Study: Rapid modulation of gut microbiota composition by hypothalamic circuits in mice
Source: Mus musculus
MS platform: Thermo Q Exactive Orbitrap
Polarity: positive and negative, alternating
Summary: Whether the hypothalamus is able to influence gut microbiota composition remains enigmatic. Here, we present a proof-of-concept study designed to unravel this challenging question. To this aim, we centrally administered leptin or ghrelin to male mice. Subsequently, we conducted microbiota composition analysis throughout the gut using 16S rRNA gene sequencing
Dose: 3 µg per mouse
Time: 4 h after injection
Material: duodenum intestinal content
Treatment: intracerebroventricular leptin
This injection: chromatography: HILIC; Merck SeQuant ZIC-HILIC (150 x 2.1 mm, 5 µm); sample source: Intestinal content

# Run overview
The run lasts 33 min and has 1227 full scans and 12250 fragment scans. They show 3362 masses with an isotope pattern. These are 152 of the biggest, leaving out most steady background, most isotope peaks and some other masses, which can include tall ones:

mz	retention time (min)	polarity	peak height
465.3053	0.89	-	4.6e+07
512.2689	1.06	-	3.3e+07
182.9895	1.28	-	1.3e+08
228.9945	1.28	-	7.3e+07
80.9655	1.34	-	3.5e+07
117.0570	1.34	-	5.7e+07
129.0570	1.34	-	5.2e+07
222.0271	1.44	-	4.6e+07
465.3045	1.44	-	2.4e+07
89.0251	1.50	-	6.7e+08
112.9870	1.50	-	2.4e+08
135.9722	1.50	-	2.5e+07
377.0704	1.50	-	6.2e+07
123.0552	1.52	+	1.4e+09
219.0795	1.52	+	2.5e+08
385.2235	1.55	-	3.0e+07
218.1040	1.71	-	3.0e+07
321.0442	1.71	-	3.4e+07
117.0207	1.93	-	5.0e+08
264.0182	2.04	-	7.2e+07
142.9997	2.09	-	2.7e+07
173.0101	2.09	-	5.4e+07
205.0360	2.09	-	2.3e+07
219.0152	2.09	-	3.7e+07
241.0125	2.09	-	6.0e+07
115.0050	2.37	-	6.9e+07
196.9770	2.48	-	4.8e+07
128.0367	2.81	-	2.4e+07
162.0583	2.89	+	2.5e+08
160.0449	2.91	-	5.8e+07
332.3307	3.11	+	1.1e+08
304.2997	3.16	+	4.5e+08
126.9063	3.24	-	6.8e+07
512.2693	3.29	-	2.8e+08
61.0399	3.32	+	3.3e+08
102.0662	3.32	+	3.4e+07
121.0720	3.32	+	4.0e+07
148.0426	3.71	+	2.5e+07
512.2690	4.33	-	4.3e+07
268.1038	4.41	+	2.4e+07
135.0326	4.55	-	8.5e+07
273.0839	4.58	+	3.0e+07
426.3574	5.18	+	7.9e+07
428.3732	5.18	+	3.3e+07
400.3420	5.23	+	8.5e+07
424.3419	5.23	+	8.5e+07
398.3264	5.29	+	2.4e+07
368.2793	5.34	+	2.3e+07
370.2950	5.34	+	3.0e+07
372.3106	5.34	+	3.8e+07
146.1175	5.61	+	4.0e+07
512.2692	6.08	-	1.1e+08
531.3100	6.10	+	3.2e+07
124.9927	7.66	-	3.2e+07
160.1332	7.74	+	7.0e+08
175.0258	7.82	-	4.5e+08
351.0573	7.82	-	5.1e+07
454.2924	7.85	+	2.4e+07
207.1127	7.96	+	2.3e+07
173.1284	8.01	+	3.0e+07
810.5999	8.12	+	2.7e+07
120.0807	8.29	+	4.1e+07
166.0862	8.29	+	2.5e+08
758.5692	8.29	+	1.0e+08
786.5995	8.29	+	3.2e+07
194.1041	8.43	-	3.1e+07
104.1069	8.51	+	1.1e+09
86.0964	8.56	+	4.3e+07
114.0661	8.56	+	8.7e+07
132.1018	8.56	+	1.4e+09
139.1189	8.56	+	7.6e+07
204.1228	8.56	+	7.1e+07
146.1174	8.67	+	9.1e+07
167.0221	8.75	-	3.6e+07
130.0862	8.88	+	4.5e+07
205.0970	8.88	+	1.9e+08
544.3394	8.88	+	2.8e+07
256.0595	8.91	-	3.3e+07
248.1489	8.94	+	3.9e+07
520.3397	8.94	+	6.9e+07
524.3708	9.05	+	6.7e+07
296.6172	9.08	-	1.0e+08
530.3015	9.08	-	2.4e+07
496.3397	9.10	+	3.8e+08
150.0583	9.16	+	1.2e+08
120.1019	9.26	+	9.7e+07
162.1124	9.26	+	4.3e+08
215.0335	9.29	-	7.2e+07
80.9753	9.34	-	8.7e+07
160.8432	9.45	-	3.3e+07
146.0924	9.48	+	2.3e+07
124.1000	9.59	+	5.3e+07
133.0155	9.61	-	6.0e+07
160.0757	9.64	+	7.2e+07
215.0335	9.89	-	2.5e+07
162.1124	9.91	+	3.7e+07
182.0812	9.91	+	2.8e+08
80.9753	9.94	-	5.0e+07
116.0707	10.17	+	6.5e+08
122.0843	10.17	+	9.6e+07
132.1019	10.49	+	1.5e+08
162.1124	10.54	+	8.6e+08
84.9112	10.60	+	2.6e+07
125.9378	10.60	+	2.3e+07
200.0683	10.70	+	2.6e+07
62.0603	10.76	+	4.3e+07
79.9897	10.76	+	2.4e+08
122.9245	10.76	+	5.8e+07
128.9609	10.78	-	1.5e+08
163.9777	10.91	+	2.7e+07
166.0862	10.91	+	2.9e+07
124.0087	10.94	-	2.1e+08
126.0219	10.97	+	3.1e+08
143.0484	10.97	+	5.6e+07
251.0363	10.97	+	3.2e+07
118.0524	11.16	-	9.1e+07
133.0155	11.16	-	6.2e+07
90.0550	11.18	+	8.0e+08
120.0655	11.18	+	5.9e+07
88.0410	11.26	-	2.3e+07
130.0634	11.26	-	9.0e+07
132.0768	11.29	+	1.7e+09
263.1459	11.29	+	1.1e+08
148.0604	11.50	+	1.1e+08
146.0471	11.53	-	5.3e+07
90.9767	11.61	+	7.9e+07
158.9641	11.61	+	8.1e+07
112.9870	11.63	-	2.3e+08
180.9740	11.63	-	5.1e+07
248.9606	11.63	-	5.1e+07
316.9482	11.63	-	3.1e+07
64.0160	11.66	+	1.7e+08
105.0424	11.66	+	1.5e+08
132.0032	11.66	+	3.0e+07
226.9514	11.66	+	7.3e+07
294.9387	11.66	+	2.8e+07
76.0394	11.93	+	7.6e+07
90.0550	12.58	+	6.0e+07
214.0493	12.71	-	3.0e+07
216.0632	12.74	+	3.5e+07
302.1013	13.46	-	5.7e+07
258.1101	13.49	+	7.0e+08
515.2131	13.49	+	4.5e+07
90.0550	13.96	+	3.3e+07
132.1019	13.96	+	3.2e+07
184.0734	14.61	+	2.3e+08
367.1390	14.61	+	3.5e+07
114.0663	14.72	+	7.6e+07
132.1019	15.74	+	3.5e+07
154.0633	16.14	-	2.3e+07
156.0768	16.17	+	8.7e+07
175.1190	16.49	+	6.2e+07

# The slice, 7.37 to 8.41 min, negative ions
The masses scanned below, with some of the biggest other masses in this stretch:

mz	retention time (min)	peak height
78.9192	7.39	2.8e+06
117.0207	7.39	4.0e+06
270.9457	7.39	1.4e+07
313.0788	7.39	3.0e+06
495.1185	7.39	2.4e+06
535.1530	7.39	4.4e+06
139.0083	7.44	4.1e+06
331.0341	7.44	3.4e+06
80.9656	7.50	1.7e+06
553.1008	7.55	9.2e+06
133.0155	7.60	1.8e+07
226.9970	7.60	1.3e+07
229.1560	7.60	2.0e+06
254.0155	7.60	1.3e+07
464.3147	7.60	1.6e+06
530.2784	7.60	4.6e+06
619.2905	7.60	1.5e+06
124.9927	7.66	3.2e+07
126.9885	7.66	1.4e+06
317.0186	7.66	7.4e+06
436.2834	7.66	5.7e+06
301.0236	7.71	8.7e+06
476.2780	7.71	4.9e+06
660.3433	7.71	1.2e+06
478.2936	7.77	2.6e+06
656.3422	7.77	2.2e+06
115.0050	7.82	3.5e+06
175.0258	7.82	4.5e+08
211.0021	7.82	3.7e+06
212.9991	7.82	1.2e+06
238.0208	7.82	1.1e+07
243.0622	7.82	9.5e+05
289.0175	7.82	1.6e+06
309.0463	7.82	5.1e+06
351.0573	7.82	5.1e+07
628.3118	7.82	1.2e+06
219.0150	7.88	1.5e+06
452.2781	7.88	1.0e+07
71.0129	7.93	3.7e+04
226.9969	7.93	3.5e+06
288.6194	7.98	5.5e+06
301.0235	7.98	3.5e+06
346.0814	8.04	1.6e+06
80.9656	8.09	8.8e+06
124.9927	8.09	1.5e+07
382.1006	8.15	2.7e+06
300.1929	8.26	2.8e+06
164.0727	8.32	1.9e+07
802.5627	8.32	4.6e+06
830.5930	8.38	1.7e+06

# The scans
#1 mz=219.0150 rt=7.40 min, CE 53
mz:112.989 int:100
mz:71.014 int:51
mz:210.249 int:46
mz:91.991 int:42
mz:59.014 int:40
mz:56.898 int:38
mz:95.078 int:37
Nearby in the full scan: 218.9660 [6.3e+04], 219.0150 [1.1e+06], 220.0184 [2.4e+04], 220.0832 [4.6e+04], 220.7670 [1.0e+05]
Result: Best ion formula, uncertain: C7H7O8-.

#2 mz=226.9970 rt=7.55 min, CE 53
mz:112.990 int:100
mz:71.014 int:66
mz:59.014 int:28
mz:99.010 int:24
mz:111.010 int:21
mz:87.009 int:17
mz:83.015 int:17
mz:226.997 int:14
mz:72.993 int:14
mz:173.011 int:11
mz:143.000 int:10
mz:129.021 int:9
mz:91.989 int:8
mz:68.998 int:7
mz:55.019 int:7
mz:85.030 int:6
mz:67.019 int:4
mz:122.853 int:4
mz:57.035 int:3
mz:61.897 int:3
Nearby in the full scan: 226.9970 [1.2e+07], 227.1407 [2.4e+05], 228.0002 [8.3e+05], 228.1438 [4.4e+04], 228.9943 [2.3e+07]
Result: Low-mass fragments fit 72.993 C2HO3-, 71.014 C3H3O2-, 59.014 C2H3O2-, 55.019 C3H3O-.

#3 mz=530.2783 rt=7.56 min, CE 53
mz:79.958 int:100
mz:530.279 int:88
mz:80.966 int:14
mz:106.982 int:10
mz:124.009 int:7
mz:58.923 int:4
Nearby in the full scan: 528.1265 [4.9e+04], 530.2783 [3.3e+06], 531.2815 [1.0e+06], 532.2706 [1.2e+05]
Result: Likely formula C26H45NO8S ([M-H]-, ion C26H44NO8S-).
Annotated peaks: 530.279 precursor; 80.966 HO3S-

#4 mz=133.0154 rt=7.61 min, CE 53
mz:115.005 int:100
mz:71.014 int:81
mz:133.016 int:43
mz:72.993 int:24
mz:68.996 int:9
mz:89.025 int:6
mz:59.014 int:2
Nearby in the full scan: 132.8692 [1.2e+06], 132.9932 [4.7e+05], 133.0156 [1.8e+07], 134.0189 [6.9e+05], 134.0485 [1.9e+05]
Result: Best ion formula, uncertain: C5HN4O-. This scan alone may not settle the call.

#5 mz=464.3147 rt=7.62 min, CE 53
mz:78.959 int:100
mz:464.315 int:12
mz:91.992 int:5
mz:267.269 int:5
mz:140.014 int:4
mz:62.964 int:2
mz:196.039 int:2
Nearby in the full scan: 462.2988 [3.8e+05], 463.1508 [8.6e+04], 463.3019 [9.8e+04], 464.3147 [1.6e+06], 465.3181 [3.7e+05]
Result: Likely formula C23H48NO6P ([M-H]-, ion C23H47NO6P-).
Annotated peaks: 464.315 precursor; 267.269 C18H35O-; 78.959 O3P-

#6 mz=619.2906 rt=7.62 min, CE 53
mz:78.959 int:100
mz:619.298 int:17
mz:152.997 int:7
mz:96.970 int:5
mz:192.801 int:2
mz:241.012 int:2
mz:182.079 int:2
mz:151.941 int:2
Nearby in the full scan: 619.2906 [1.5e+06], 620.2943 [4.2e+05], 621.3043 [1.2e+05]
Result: Tentatively the lipid LPI 20:4 (C29H49O12P, [M-H]-).
Annotated peaks: 96.970 H2O4P-; 78.959 O3P-

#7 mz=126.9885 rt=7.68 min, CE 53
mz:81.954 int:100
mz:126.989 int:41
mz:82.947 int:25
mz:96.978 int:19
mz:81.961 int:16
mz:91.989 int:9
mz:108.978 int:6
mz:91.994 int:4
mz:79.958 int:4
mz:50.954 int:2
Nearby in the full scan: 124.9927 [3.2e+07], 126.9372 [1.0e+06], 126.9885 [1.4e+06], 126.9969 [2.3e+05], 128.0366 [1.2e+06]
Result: Reads as inorganic or metal-containing ion. The spectrum may be mixed.

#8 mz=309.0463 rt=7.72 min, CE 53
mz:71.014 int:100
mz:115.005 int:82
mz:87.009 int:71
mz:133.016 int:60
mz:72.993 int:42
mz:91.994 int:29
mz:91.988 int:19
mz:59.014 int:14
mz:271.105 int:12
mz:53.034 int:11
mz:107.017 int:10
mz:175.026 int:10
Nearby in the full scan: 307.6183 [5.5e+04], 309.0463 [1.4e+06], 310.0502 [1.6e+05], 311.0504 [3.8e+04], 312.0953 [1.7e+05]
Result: Likely formula C10H14O11 ([M-H]-, ion C10H13O11-). This scan alone may not settle the call.
Annotated peaks: 175.026 C6H7O6-; 87.009 C3H3O3-; 72.993 C2HO3-; 71.014 C3H3O2-; 59.014 C2H3O2-

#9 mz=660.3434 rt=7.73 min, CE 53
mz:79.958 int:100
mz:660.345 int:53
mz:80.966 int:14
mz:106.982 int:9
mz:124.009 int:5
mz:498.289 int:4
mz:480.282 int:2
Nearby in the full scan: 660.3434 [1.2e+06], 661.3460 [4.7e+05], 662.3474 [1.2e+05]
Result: Likely formula C32H55NO11S ([M-H]-, ion C32H54NO11S-).
Chance of each structure for C32H55NO11S [M-H]-: CC(CCC(=O)NCCS(=O)(=O)O)C1CCC2C3C(O)CC4CC(OC5OC(CO)C(O)C(O)C5O)CCC4(C)C3CCC12C (in silico) 0.13; CC(CCC(=O)NCCS(=O)(=O)O)C1CCC2C3CCC4CC(OC5OC(CO)C(O)C(O)C5O)CCC4(C)C3CC(O)C12C (in silico) 0.05; none of these 0.82
Annotated peaks: 660.345 precursor; 80.966 HO3S-

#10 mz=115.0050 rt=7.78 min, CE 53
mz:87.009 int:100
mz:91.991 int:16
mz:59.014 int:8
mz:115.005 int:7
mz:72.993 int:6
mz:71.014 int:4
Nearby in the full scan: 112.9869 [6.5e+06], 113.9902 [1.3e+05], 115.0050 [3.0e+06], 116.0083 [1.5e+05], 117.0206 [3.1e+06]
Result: Mass differences fit CO to 87.009. Low-mass fragments fit 72.993 C2HO3-, 59.014 C2H3O2-.

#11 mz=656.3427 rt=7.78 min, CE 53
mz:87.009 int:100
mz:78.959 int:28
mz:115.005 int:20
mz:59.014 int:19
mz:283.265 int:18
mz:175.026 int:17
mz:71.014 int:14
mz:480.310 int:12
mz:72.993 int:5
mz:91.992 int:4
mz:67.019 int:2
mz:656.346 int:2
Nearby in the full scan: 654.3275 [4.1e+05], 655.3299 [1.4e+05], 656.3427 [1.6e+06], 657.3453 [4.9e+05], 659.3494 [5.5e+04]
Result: Mass differences fit C6H8O6 to 480.310. Low-mass fragments fit 72.993 C2HO3-, 71.014 C3H3O2-, 59.014 C2H3O2-.

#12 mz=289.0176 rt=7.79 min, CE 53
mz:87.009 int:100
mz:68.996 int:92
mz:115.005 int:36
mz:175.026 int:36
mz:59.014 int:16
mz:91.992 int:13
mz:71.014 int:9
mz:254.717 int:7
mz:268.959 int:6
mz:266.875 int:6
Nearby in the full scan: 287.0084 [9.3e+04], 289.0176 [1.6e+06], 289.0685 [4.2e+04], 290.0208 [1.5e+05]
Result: Likely Ascorbic acid, O=C1OC(C(O)CO)C(O)=C1O or a close isomer (C6H8O6, [M+CF3COO]-). Another ion of the same compound would help confirm this.
Annotated peaks: 87.009 C3H3O3-; 71.014 C3H3O2-; 68.996 CF3-; 59.014 C2H3O2-

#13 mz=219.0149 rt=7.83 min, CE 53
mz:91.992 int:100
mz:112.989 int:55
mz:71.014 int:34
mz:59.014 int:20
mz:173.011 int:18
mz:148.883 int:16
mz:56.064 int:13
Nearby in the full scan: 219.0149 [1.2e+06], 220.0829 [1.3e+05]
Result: Best ion formula, uncertain: C7H7O8-. This scan alone may not settle the call.

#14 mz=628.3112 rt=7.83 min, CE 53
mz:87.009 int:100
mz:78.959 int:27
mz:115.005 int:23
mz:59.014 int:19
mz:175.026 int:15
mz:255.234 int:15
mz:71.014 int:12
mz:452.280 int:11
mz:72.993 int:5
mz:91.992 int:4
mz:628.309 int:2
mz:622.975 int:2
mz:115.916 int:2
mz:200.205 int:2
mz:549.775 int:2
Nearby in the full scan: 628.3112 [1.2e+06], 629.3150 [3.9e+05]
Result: Mass differences fit C6H8O6 to 452.280. Low-mass fragments fit 71.014 C3H3O2-, 59.014 C2H3O2-.

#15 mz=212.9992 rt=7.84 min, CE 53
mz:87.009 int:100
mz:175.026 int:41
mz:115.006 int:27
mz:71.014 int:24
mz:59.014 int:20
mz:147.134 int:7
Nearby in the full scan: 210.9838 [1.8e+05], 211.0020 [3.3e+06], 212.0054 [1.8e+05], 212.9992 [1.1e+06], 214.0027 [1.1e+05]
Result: Low-mass fragments fit 71.014 C3H3O2-, 59.014 C2H3O2-.

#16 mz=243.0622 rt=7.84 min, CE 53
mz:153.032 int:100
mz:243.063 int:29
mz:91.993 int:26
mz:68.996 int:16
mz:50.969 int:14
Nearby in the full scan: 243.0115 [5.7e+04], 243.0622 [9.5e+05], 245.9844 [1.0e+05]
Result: Best ion formula, uncertain: C9H11N2O6-.

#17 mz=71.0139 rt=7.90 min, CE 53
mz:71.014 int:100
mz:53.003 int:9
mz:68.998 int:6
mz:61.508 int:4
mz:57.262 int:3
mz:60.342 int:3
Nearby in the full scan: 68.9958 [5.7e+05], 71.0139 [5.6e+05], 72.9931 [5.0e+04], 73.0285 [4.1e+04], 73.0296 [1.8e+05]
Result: Likely formula C3H4O2 ([M-H]-, ion C3H3O2-).

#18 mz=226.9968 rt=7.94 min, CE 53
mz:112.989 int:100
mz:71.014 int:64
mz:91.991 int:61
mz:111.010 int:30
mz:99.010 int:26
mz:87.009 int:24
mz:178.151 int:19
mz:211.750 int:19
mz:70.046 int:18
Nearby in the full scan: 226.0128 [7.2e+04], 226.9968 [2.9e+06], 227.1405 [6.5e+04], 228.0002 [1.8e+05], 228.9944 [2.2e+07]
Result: Reads as magnesium adduct ion (MgC8H8O4Cl-).

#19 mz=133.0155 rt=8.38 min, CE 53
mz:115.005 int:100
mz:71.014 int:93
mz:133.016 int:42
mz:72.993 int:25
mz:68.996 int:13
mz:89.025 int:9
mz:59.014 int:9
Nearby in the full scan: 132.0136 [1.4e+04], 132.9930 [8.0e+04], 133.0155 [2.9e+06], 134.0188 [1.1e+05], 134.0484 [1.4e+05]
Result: Best ion formula, uncertain: C5HN4O-. This scan alone may not settle the call.

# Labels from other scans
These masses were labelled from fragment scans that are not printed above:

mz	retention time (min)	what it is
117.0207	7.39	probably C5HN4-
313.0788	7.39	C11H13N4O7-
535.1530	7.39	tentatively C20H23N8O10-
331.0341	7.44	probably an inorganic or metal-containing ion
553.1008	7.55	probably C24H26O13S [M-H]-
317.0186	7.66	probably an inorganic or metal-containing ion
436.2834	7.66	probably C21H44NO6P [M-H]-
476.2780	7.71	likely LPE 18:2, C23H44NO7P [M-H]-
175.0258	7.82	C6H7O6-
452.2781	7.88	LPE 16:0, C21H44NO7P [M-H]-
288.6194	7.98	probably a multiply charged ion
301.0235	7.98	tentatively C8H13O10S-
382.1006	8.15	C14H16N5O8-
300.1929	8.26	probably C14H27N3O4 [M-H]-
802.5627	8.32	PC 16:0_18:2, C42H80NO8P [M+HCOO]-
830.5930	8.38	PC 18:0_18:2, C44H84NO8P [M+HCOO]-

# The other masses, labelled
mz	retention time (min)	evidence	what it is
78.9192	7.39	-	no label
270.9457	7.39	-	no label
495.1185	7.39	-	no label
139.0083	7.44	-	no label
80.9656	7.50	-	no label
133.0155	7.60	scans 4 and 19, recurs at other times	tentatively C5HN4O- (perhaps background, or a peak's tail)
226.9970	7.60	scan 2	no label
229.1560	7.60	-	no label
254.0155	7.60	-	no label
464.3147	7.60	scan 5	probably C23H48NO6P [M-H]-
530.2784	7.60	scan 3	probably C26H45NO8S [M-H]-
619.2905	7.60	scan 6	tentatively LPI 20:4, C29H49O12P [M-H]-
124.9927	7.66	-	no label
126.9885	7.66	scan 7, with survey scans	probably an isotope peak of 124.9927
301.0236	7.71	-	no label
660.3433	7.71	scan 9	probably C32H55NO11S [M-H]-
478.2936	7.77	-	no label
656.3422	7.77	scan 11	no label
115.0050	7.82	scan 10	no label
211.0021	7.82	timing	probably [M+Cl]- of the molecule that gives 289.0175 (likely Ascorbic acid or an isomer)
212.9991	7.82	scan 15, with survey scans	probably an isotope peak of 211.0021
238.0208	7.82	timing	probably [M+NO3]- of the molecule that gives 289.0175 (likely Ascorbic acid or an isomer)
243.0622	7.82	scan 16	tentatively C9H11N2O6-
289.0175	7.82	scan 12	likely Ascorbic acid or an isomer, C6H8O6 [M+CF3COO]-
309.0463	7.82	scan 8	probably C10H14O11 [M-H]-
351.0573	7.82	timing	probably [2M-H]- of the molecule that gives 289.0175 (likely Ascorbic acid or an isomer)
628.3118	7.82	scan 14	no label
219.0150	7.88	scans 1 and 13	tentatively C7H7O8-
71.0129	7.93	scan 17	probably C3H4O2 [M-H]-
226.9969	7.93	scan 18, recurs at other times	probably a magnesium adduct ion (perhaps background, or a peak's tail)
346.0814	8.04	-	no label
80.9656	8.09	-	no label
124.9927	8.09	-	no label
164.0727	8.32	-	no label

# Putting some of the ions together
- At 7.82 min, 4 masses probably come from one molecule, likely Ascorbic acid or an isomer (C6H8O6): 289.0175 [M+CF3COO]-, 211.0021 [M+Cl]-, 238.0208 [M+NO3]- and 351.0573 [2M-H]-.